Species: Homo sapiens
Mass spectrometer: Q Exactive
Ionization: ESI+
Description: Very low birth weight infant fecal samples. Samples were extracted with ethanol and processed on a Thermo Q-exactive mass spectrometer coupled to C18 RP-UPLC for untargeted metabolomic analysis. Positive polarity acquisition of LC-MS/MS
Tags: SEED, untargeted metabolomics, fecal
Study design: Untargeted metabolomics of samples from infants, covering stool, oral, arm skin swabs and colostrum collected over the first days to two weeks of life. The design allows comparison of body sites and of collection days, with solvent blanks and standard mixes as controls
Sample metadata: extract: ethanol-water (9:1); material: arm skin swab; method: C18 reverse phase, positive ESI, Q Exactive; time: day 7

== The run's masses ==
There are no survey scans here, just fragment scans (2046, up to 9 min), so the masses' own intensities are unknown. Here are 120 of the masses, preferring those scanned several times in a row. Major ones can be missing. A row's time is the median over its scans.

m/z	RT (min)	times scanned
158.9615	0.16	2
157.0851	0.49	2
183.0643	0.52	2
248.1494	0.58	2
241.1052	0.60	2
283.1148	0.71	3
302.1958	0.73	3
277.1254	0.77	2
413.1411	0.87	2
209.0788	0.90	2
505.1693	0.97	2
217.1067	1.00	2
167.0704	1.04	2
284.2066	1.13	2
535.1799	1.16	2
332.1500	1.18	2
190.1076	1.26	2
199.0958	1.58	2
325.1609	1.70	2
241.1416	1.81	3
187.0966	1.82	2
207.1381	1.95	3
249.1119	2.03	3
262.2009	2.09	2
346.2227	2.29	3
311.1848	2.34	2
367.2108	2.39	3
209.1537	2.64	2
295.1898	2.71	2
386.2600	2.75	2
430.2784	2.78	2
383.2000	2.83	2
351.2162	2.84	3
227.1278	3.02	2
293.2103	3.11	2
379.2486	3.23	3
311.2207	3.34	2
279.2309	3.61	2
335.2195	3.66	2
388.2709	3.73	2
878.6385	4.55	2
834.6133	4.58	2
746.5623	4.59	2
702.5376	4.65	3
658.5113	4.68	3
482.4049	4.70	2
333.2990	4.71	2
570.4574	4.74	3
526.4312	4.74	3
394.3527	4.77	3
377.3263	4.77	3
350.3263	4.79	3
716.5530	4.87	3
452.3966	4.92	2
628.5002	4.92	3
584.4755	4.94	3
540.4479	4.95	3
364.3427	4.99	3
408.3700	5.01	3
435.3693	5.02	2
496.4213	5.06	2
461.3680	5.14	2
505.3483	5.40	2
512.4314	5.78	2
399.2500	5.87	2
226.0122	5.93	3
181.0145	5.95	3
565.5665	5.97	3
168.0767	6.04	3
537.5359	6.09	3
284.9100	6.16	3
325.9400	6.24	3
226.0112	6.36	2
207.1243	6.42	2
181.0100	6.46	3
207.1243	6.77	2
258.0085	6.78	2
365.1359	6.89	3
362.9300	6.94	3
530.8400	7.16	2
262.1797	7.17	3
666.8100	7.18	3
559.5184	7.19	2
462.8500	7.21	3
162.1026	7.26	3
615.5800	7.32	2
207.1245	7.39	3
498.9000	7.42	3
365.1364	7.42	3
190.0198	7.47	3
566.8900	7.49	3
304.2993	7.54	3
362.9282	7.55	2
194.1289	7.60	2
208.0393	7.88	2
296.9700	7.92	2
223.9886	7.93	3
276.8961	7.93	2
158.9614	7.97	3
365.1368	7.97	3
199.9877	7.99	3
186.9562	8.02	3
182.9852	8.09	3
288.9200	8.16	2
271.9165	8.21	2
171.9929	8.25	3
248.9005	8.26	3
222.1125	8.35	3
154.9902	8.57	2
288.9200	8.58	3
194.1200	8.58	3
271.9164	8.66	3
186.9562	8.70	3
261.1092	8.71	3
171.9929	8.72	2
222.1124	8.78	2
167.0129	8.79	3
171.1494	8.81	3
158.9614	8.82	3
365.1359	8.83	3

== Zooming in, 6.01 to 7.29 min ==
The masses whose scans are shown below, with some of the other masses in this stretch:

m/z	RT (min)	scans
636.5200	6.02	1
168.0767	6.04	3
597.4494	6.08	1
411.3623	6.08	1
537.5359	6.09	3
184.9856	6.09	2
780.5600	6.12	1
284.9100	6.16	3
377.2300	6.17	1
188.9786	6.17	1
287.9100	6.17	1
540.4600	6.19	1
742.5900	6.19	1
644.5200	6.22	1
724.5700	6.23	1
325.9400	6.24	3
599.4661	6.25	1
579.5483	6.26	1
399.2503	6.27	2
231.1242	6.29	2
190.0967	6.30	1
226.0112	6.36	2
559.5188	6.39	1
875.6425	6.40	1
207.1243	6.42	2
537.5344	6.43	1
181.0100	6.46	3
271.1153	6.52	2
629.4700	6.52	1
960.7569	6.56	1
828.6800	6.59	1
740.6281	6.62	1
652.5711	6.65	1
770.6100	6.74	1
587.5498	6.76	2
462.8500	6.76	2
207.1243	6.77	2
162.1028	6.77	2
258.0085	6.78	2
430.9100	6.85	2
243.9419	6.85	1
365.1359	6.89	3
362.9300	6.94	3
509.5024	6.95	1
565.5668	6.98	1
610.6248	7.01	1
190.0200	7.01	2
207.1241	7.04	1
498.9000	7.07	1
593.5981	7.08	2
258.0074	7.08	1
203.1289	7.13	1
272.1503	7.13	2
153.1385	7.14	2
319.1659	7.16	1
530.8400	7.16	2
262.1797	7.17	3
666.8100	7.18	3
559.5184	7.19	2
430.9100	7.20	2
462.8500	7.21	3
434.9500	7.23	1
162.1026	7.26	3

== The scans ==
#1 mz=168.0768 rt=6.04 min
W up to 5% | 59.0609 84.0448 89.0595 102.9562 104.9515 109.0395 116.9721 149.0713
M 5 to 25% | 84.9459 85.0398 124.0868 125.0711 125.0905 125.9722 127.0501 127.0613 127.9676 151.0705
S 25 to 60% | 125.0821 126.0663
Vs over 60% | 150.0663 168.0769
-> Ion C7H10N3O2+, likely [M+H]+ of C7H9N3O2; structure open.
Annotated peaks: 168.0769: C7H10N3O2+ precursor | 150.0663: C7H8N3O+ (H2O lost) | 127.0501: C5H7N2O2+ (C2H3N lost) | 126.0663: C5H8N3O+ (C2H2O lost) | 125.0711: C6H9N2O+ (HNCO lost) | 124.0868: C6H10N3+ (CO2 lost) | 85.0398: C3H5N2O+ (C4H5NO lost) | 59.0609: C2H7N2+ (C5H3NO2 lost)
Ranked candidates for C7H9N3O2 [M+H]+: N-(6-methoxypyrimidin-4-yl)acetamide, COc1cc(NC(C)=O)ncn1: 6% | CC(=O)c1c(N)nc(C)[nH]c1=O (in silico): 4% | N-(2-methyl-6-oxo-1H-pyrimidin-4-yl)acetamide, CC(=O)Nc1cc(=O)[nH]c(C)n1 (in silico): 3% | other: 87%

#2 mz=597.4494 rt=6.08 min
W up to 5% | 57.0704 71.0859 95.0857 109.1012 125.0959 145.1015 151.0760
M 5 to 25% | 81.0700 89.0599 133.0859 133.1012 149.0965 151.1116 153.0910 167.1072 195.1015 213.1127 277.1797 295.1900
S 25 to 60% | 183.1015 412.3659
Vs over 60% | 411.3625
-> Best ion formula, uncertain: C36H62NaO5+. Another ion of the same compound would help confirm this.
Annotated peaks: 411.3625: C29H47O+ (C7H15NaO4 lost) | 295.1900: C17H27O4+ | 277.1797: C17H25O3+ | 213.1127: C11H17O4+ | 195.1015: C11H15O3+ | 183.1015: C10H15O3+ | 167.1072: C10H15O2+ | 153.0910: C9H13O2+ | 151.1116: C10H15O+ | 151.0760: C9H11O2+ | 149.0965: C10H13O+ | 133.1012: C10H13+ | 109.1012: C8H13+ | 95.0857: C7H11+ | 81.0700: C6H9+ | 71.0859: C5H11+ | 57.0704: C4H9+

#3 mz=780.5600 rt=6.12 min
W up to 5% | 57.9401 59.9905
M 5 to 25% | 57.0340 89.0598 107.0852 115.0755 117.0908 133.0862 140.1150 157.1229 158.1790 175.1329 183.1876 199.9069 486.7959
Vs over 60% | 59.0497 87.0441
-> Best ion formula, uncertain: C42H79NNaO10+. Another ion of the same compound would help confirm this.
Annotated peaks: 175.1329: C9H19O3+ | 157.1229: C9H17O2+ | 117.0908: C6H13O2+ | 115.0755: C6H11O2+ | 107.0852: C8H11+ | 87.0441: C4H7O2+ | 59.0497: C3H7O+ | 57.0340: C3H5O+

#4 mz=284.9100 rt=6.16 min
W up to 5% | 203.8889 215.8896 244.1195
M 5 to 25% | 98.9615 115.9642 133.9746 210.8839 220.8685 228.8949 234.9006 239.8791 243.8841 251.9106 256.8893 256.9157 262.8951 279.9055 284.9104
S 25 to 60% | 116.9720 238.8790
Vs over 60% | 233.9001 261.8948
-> Reads as inorganic or metal-containing ion.

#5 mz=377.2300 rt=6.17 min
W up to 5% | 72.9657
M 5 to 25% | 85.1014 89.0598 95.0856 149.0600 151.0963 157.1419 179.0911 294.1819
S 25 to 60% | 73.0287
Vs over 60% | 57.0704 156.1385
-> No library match. Candidate ion formulas, none certain: C17H33N2O7+ 0.08. Low-mass fragments fit 156.1385 C9H18NO+, 95.0856 C7H11+, 89.0598 C4H9O2+, 85.1014 C6H13+, 73.0287 C3H5O2+, 57.0704 C4H9+.

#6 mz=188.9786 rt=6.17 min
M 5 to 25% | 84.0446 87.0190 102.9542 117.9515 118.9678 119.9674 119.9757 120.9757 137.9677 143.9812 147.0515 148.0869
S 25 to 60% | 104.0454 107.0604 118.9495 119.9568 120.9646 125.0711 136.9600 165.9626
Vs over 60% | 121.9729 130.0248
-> Reads as inorganic or metal-containing ion. A better scan would help confirm this.

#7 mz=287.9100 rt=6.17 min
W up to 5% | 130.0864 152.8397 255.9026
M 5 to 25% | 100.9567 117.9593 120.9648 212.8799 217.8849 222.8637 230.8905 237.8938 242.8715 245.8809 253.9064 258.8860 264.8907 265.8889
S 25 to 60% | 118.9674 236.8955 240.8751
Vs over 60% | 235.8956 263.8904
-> Reads as inorganic or metal-containing ion.

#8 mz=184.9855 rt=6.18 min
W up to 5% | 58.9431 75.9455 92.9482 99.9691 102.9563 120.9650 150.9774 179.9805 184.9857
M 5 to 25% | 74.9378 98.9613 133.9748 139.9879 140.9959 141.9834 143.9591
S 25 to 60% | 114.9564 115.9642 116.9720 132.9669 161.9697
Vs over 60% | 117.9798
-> Reads as inorganic or metal-containing ion.

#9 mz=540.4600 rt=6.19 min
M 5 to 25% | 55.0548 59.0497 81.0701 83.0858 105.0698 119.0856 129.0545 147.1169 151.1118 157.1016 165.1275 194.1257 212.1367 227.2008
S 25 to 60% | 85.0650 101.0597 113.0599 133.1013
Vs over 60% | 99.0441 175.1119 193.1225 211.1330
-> Best ion formula, uncertain: C32H62NO5+.
Annotated peaks: 227.2008: C14H27O2+ | 211.1330: C12H19O3+ | 193.1225: C12H17O2+ | 175.1119: C12H15O+ | 165.1275: C11H17O+ | 157.1016: C12H13+ | 151.1118: C10H15O+ | 147.1169: C11H15+ | 133.1013: C10H13+ | 129.0545: C6H9O3+ | 119.0856: C9H11+ | 113.0599: C6H9O2+ | 105.0698: C8H9+ | 101.0597: C5H9O2+ | 99.0441: C5H7O2+ | 85.0650: C5H9O+ | 83.0858: C6H11+ | 81.0701: C6H9+ | 59.0497: C3H7O+ | 55.0548: C4H7+

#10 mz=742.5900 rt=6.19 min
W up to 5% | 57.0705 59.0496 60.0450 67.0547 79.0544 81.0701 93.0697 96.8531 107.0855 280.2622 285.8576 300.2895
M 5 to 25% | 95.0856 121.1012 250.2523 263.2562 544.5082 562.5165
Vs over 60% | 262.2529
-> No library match. Formula: undetermined. Low-mass fragments fit 121.1012 C9H13+, 95.0856 C7H11+.

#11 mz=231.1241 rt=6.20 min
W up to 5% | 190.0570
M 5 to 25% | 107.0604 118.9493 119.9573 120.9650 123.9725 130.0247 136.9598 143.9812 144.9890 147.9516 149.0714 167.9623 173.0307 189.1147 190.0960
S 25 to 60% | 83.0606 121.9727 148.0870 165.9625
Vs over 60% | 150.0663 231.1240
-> The ion is C12H15N4O+. A better scan would help confirm this.

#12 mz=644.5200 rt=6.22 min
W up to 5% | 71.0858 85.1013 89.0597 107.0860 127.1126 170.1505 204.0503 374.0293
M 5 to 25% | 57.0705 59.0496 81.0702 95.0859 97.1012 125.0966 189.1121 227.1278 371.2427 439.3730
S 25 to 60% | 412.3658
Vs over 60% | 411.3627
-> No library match. Formula: undetermined. Low-mass fragments fit 97.1012 C7H13+, 95.0859 C7H11+, 81.0702 C6H9+, 59.0496 C3H7O+, 57.0705 C4H9+.

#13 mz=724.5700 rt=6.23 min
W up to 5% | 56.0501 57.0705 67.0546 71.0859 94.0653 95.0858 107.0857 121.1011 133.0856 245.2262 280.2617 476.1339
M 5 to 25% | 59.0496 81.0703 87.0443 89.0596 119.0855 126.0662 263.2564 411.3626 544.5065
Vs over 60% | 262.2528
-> Tentatively the lipid HexCer 36:3;O2 (C42H77NO8, [M+H]+).
Annotated peaks: 262.2528: C18H32N+ | 245.2262: C18H29+ | 121.1011: C9H13+ | 119.0855: C9H11+ | 95.0858: C7H11+ | 87.0443: C4H7O2+ | 81.0703: C6H9+ | 67.0546: C5H7+ | 59.0496: C3H7O+

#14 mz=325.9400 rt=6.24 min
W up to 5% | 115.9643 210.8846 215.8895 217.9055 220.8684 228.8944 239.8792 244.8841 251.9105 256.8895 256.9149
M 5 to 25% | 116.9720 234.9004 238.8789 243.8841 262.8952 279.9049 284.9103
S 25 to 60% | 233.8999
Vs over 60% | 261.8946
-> Reads as inorganic or metal-containing ion.

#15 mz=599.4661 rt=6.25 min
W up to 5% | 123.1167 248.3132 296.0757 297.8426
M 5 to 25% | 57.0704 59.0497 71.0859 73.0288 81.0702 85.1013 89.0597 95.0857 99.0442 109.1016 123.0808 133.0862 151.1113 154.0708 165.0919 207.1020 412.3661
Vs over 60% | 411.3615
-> Ion C38H63O5+, likely [M+H]+ of C38H62O5; structure open.
Annotated peaks: 411.3615: C29H47O+ (C9H16O4 lost) | 207.1020: C12H15O3+ | 165.0919: C10H13O2+ | 151.1113: C10H15O+ | 123.1167: C9H15+ | 109.1016: C8H13+ | 99.0442: C5H7O2+ | 95.0857: C7H11+ | 85.1013: C6H13+ | 81.0702: C6H9+ | 73.0288: C3H5O2+ | 71.0859: C5H11+ | 59.0497: C3H7O+ | 57.0704: C4H9+
Ranked candidates for C38H62O5 [M+H]+: CCC(CCC(C)C1CCC2C3C(=O)C=C4CC(OC(=O)CCCCCCCC(=O)O)CCC4(C)C3CCC12C)C(C)C (in silico): 13% | CCCCCCCCCCCCC=CC12C(=O)OC3(C)OC4(C)OC(=O)C(=CC1CCCCCCCCCCCC)C4C32: 6% | other: 81%

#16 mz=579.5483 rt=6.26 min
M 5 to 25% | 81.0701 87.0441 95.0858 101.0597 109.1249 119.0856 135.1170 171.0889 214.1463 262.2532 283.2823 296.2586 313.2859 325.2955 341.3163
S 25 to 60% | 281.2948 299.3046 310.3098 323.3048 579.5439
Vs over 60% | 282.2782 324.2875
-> Ion C36H71N2O3+, likely [M+H]+ of C36H70N2O3; structure open.
Annotated peaks: 579.5439: C36H71N2O3+ precursor | 341.3163: C20H41N2O2+ | 323.3048: C20H39N2O+ | 313.2859: C18H37N2O2+ | 310.3098: C20H40NO+ | 299.3046: C18H39N2O+ | 296.2586: C18H34NO2+ | 282.2782: C18H36NO+ | 281.2948: C18H37N2+ | 262.2532: C18H32N+ | 135.1170: C10H15+ | 119.0856: C9H11+ | 101.0597: C5H9O2+ | 95.0858: C7H11+ | 87.0441: C4H7O2+ | 81.0701: C6H9+
Ranked candidates for C36H70N2O3 [M+H]+: CCCCCCCCCCCCCCCC(=O)NCCN(C(C)=O)C(=O)CCCCCCCCCCCCCCC (in silico): 13% | CCCCCCCCCCCCCCCC(=O)N(CCNC(C)=O)C(=O)CCCCCCCCCCCCCCC (in silico): 3% | other: 84%

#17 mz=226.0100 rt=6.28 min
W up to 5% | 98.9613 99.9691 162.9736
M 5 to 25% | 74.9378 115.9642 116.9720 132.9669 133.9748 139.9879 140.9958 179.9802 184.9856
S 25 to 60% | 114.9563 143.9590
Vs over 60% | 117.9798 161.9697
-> Reads as inorganic or metal-containing ion.

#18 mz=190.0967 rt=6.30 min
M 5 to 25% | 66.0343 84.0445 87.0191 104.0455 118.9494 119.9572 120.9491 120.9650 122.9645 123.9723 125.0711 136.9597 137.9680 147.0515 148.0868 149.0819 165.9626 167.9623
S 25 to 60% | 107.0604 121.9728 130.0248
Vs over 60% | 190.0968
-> Ion C10H12N3O+, likely [M+H]+ of C10H11N3O; structure open. Much of the strong signal is not assigned to this ion.

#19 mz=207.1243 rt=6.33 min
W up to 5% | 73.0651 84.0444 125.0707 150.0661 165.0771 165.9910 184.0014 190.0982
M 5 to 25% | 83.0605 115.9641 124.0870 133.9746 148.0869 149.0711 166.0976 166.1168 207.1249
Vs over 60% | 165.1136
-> The ion is C10H15N4O+.
Annotated peaks: 207.1249: C10H15N4O+ precursor | 166.0976: C8H12N3O+ (C2H3N lost) | 165.1136: C8H13N4+ (C2H2O lost) | 165.0771: C7H9N4O+ (C3H6 lost) | 149.0711: C8H9N2O+ (C2H6N2 lost) | 148.0869: C8H10N3+ (C2H5NO lost) | 124.0870: C6H10N3+ (C4H5NO lost) | 83.0605: C4H7N2+ (C6H8N2O lost)

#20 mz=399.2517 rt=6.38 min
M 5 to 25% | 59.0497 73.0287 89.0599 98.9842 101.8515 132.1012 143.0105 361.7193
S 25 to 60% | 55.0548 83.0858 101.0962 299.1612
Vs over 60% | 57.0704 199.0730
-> [M+H]+ of C18H39O7P: Tri(butoxyethyl)phosphate, CCCCOCCOP(=O)(OCCOCCCC)OCCOCCCC.
Annotated peaks: 299.1612: C12H28O6P+ (piece *OP(=O)(OCCOCCCC)OCCOCCCC) | 199.0730: C6H16O5P+ | 143.0105: C2H8O5P+ | 101.0962: C6H13O+ (piece *CCOCCCC) | 98.9842: H4O4P+ | 89.0599: C4H9O2+ | 83.0858: C6H11+ | 73.0287: C3H5O2+ | 59.0497: C3H7O+ | 57.0704: C4H9+ (piece *CCCC) | 55.0548: C4H7+
Ranked candidates for C18H39O7P [M+H]+: Tri(butoxyethyl)phosphate, CCCCOCCOP(=O)(OCCOCCCC)OCCOCCCC: 96% | other: 4%

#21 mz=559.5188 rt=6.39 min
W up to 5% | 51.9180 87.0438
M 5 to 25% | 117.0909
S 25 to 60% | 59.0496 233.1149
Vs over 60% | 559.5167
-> Best ion formula, uncertain: C36H67N2O2+. A better scan would help confirm this.
Annotated peaks: 559.5167: C36H67N2O2+ precursor | 117.0909: C6H13O2+ | 87.0438: C4H7O2+ | 59.0496: C3H7O+

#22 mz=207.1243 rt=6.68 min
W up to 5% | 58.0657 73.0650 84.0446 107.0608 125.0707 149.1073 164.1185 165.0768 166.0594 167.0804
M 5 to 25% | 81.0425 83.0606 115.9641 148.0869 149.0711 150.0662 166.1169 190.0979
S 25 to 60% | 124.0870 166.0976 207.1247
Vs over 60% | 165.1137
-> The ion is C10H15N4O+.
Annotated peaks: 207.1247: C10H15N4O+ precursor | 190.0979: C10H12N3O+ (NH3 lost) | 166.0976: C8H12N3O+ (C2H3N lost) | 165.1137: C8H13N4+ (C2H2O lost) | 150.0662: C7H8N3O+ (C3H7N lost) | 149.0711: C8H9N2O+ (C2H6N2 lost) | 148.0869: C8H10N3+ (C2H5NO lost) | 125.0707: C6H9N2O+ (C4H6N2 lost) | 124.0870: C6H10N3+ (C4H5NO lost) | 83.0606: C4H7N2+ (C6H8N2O lost)

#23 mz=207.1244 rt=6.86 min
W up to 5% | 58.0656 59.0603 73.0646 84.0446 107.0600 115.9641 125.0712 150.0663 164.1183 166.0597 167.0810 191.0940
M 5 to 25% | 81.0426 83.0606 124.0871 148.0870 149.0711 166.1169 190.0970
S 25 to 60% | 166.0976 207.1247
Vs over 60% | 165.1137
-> The ion is C10H15N4O+.
Annotated peaks: 207.1247: C10H15N4O+ precursor | 190.0970: C10H12N3O+ (NH3 lost) | 166.0976: C8H12N3O+ (C2H3N lost) | 165.1137: C8H13N4+ (C2H2O lost) | 150.0663: C7H8N3O+ (C3H7N lost) | 149.0711: C8H9N2O+ (C2H6N2 lost) | 148.0870: C8H10N3+ (C2H5NO lost) | 124.0871: C6H10N3+ (C4H5NO lost) | 83.0606: C4H7N2+ (C6H8N2O lost)

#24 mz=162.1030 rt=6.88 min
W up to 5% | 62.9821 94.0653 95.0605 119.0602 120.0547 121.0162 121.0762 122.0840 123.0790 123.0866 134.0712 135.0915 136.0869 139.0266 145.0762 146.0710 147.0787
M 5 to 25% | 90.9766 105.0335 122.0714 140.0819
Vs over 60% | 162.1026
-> The ion is C9H12N3+.
Annotated peaks: 162.1026: C9H12N3+ precursor | 146.0710: C8H8N3+ (CH4 lost) | 145.0762: C9H9N2+ (NH3 lost) | 136.0869: C7H10N3+ (C2H2 lost) | 135.0915: C8H11N2+ (HCN lost) | 122.0840: C7H10N2+• | 122.0714: C6H8N3+ (C3H4 lost) | 121.0762: C7H9N2+ (C2H3N lost) | 95.0605: C5H7N2+ (C4H5N lost) | 94.0653: C6H8N+ (C3H4N2 lost)

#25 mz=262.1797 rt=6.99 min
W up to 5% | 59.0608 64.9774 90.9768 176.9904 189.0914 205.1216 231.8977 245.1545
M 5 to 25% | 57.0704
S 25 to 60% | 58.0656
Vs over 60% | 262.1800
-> The ion is C16H24NO2+.
Annotated peaks: 262.1800: C16H24NO2+ precursor | 245.1545: C16H21O2+ (NH3 lost) | 205.1216: C13H17O2+ (C3H7N lost) | 189.0914: C12H13O2+ (C4H11N lost) | 58.0656: C3H8N+ | 57.0704: C4H9+

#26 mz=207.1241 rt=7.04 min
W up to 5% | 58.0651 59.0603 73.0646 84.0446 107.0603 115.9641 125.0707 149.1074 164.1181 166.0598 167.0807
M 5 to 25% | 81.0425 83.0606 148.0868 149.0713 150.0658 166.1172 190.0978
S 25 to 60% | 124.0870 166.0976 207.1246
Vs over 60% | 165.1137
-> The ion is C10H15N4O+.
Annotated peaks: 207.1246: C10H15N4O+ precursor | 190.0978: C10H12N3O+ (NH3 lost) | 166.0976: C8H12N3O+ (C2H3N lost) | 165.1137: C8H13N4+ (C2H2O lost) | 150.0658: C7H8N3O+ (C3H7N lost) | 149.0713: C8H9N2O+ (C2H6N2 lost) | 148.0868: C8H10N3+ (C2H5NO lost) | 125.0707: C6H9N2O+ (C4H6N2 lost) | 124.0870: C6H10N3+ (C4H5NO lost) | 83.0606: C4H7N2+ (C6H8N2O lost)

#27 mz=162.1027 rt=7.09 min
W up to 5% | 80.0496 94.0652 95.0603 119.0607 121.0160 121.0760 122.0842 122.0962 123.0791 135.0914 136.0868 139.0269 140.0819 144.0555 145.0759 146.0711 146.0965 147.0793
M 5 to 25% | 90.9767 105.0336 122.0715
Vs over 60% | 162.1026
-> The ion is C9H12N3+.
Annotated peaks: 162.1026: C9H12N3+ precursor | 147.0793: C8H9N3+• | 146.0711: C8H8N3+ (CH4 lost) | 145.0759: C9H9N2+ (NH3 lost) | 136.0868: C7H10N3+ (C2H2 lost) | 135.0914: C8H11N2+ (HCN lost) | 122.0962: C8H12N+ (CN2 lost) | 122.0842: C7H10N2+• | 122.0715: C6H8N3+ (C3H4 lost) | 121.0760: C7H9N2+ (C2H3N lost) | 119.0607: C7H7N2+ (C2H5N lost) | 95.0603: C5H7N2+ (C4H5N lost) | 94.0652: C6H8N+ (C3H4N2 lost) | 80.0496: C5H6N+ (C4H6N2 lost)

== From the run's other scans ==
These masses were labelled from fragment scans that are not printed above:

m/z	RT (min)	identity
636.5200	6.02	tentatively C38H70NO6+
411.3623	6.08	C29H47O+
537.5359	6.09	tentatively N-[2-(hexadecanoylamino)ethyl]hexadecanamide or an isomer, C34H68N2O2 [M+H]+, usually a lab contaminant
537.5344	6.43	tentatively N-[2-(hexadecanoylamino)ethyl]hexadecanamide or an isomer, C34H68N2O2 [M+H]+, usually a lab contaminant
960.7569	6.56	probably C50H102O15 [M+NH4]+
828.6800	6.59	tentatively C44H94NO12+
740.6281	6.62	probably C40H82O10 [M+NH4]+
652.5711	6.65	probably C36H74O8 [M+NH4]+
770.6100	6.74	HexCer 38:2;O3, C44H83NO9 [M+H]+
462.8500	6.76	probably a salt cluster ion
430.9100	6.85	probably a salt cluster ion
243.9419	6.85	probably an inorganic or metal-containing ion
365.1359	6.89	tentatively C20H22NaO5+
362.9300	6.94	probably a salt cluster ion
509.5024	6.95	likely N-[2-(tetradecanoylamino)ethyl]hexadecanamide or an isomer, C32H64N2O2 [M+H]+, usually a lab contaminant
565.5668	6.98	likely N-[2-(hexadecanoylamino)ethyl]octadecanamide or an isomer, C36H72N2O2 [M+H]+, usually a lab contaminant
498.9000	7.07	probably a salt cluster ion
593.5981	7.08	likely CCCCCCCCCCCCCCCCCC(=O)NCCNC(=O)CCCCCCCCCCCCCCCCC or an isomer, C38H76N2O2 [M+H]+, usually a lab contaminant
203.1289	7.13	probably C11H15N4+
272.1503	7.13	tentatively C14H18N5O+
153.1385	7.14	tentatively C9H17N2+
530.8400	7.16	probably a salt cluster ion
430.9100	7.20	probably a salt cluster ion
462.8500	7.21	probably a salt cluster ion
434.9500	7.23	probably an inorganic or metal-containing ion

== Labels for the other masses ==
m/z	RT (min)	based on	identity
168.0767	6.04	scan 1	probably C7H9N3O2 [M+H]+
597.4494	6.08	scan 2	tentatively C36H62NaO5+
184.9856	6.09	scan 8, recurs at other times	probably an inorganic or metal-containing ion (perhaps background, or a peak's tail)
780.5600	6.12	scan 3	tentatively C42H79NNaO10+
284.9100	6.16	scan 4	probably an inorganic or metal-containing ion
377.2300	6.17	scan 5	unknown
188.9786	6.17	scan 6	probably an inorganic or metal-containing ion
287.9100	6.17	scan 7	probably an inorganic or metal-containing ion
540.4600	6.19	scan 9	tentatively C32H62NO5+
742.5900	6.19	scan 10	unknown
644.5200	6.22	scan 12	unknown
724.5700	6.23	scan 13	tentatively HexCer 36:3;O2, C42H77NO8 [M+H]+
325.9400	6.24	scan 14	probably an inorganic or metal-containing ion
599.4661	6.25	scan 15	probably C38H62O5 [M+H]+
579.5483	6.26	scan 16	probably C36H70N2O3 [M+H]+
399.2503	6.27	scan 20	Tri(butoxyethyl)phosphate, C18H39O7P [M+H]+, usually a lab contaminant
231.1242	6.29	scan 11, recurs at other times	probably C12H15N4O+ (perhaps background, or a peak's tail)
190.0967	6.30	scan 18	probably C10H11N3O [M+H]+ (the spectrum may be mixed)
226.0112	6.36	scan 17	probably an inorganic or metal-containing ion
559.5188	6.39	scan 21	tentatively C36H67N2O2+
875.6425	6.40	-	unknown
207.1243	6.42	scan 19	C10H15N4O+
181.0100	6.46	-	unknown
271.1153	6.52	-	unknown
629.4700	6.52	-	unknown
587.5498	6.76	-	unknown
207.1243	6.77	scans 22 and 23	C10H15N4O+
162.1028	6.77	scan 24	C9H12N3+
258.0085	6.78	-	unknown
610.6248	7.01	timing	probably [M+NH4]+ of the molecule that gives 593.5981 (C38H76N2O2), usually a lab contaminant
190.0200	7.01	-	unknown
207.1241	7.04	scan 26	C10H15N4O+
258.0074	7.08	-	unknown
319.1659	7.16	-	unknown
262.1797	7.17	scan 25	C16H24NO2+
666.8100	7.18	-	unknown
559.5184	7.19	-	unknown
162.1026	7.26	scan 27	C9H12N3+

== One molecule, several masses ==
- At 7.08 min, 2 masses probably come from one molecule, likely CCCCCCCCCCCCCCCCCC(=O)NCCNC(=O)CCCCCCCCCCCCCCCCC or an isomer (C38H76N2O2), usually a lab contaminant: 593.5981 [M+H]+ and 610.6248 [M+NH4]+.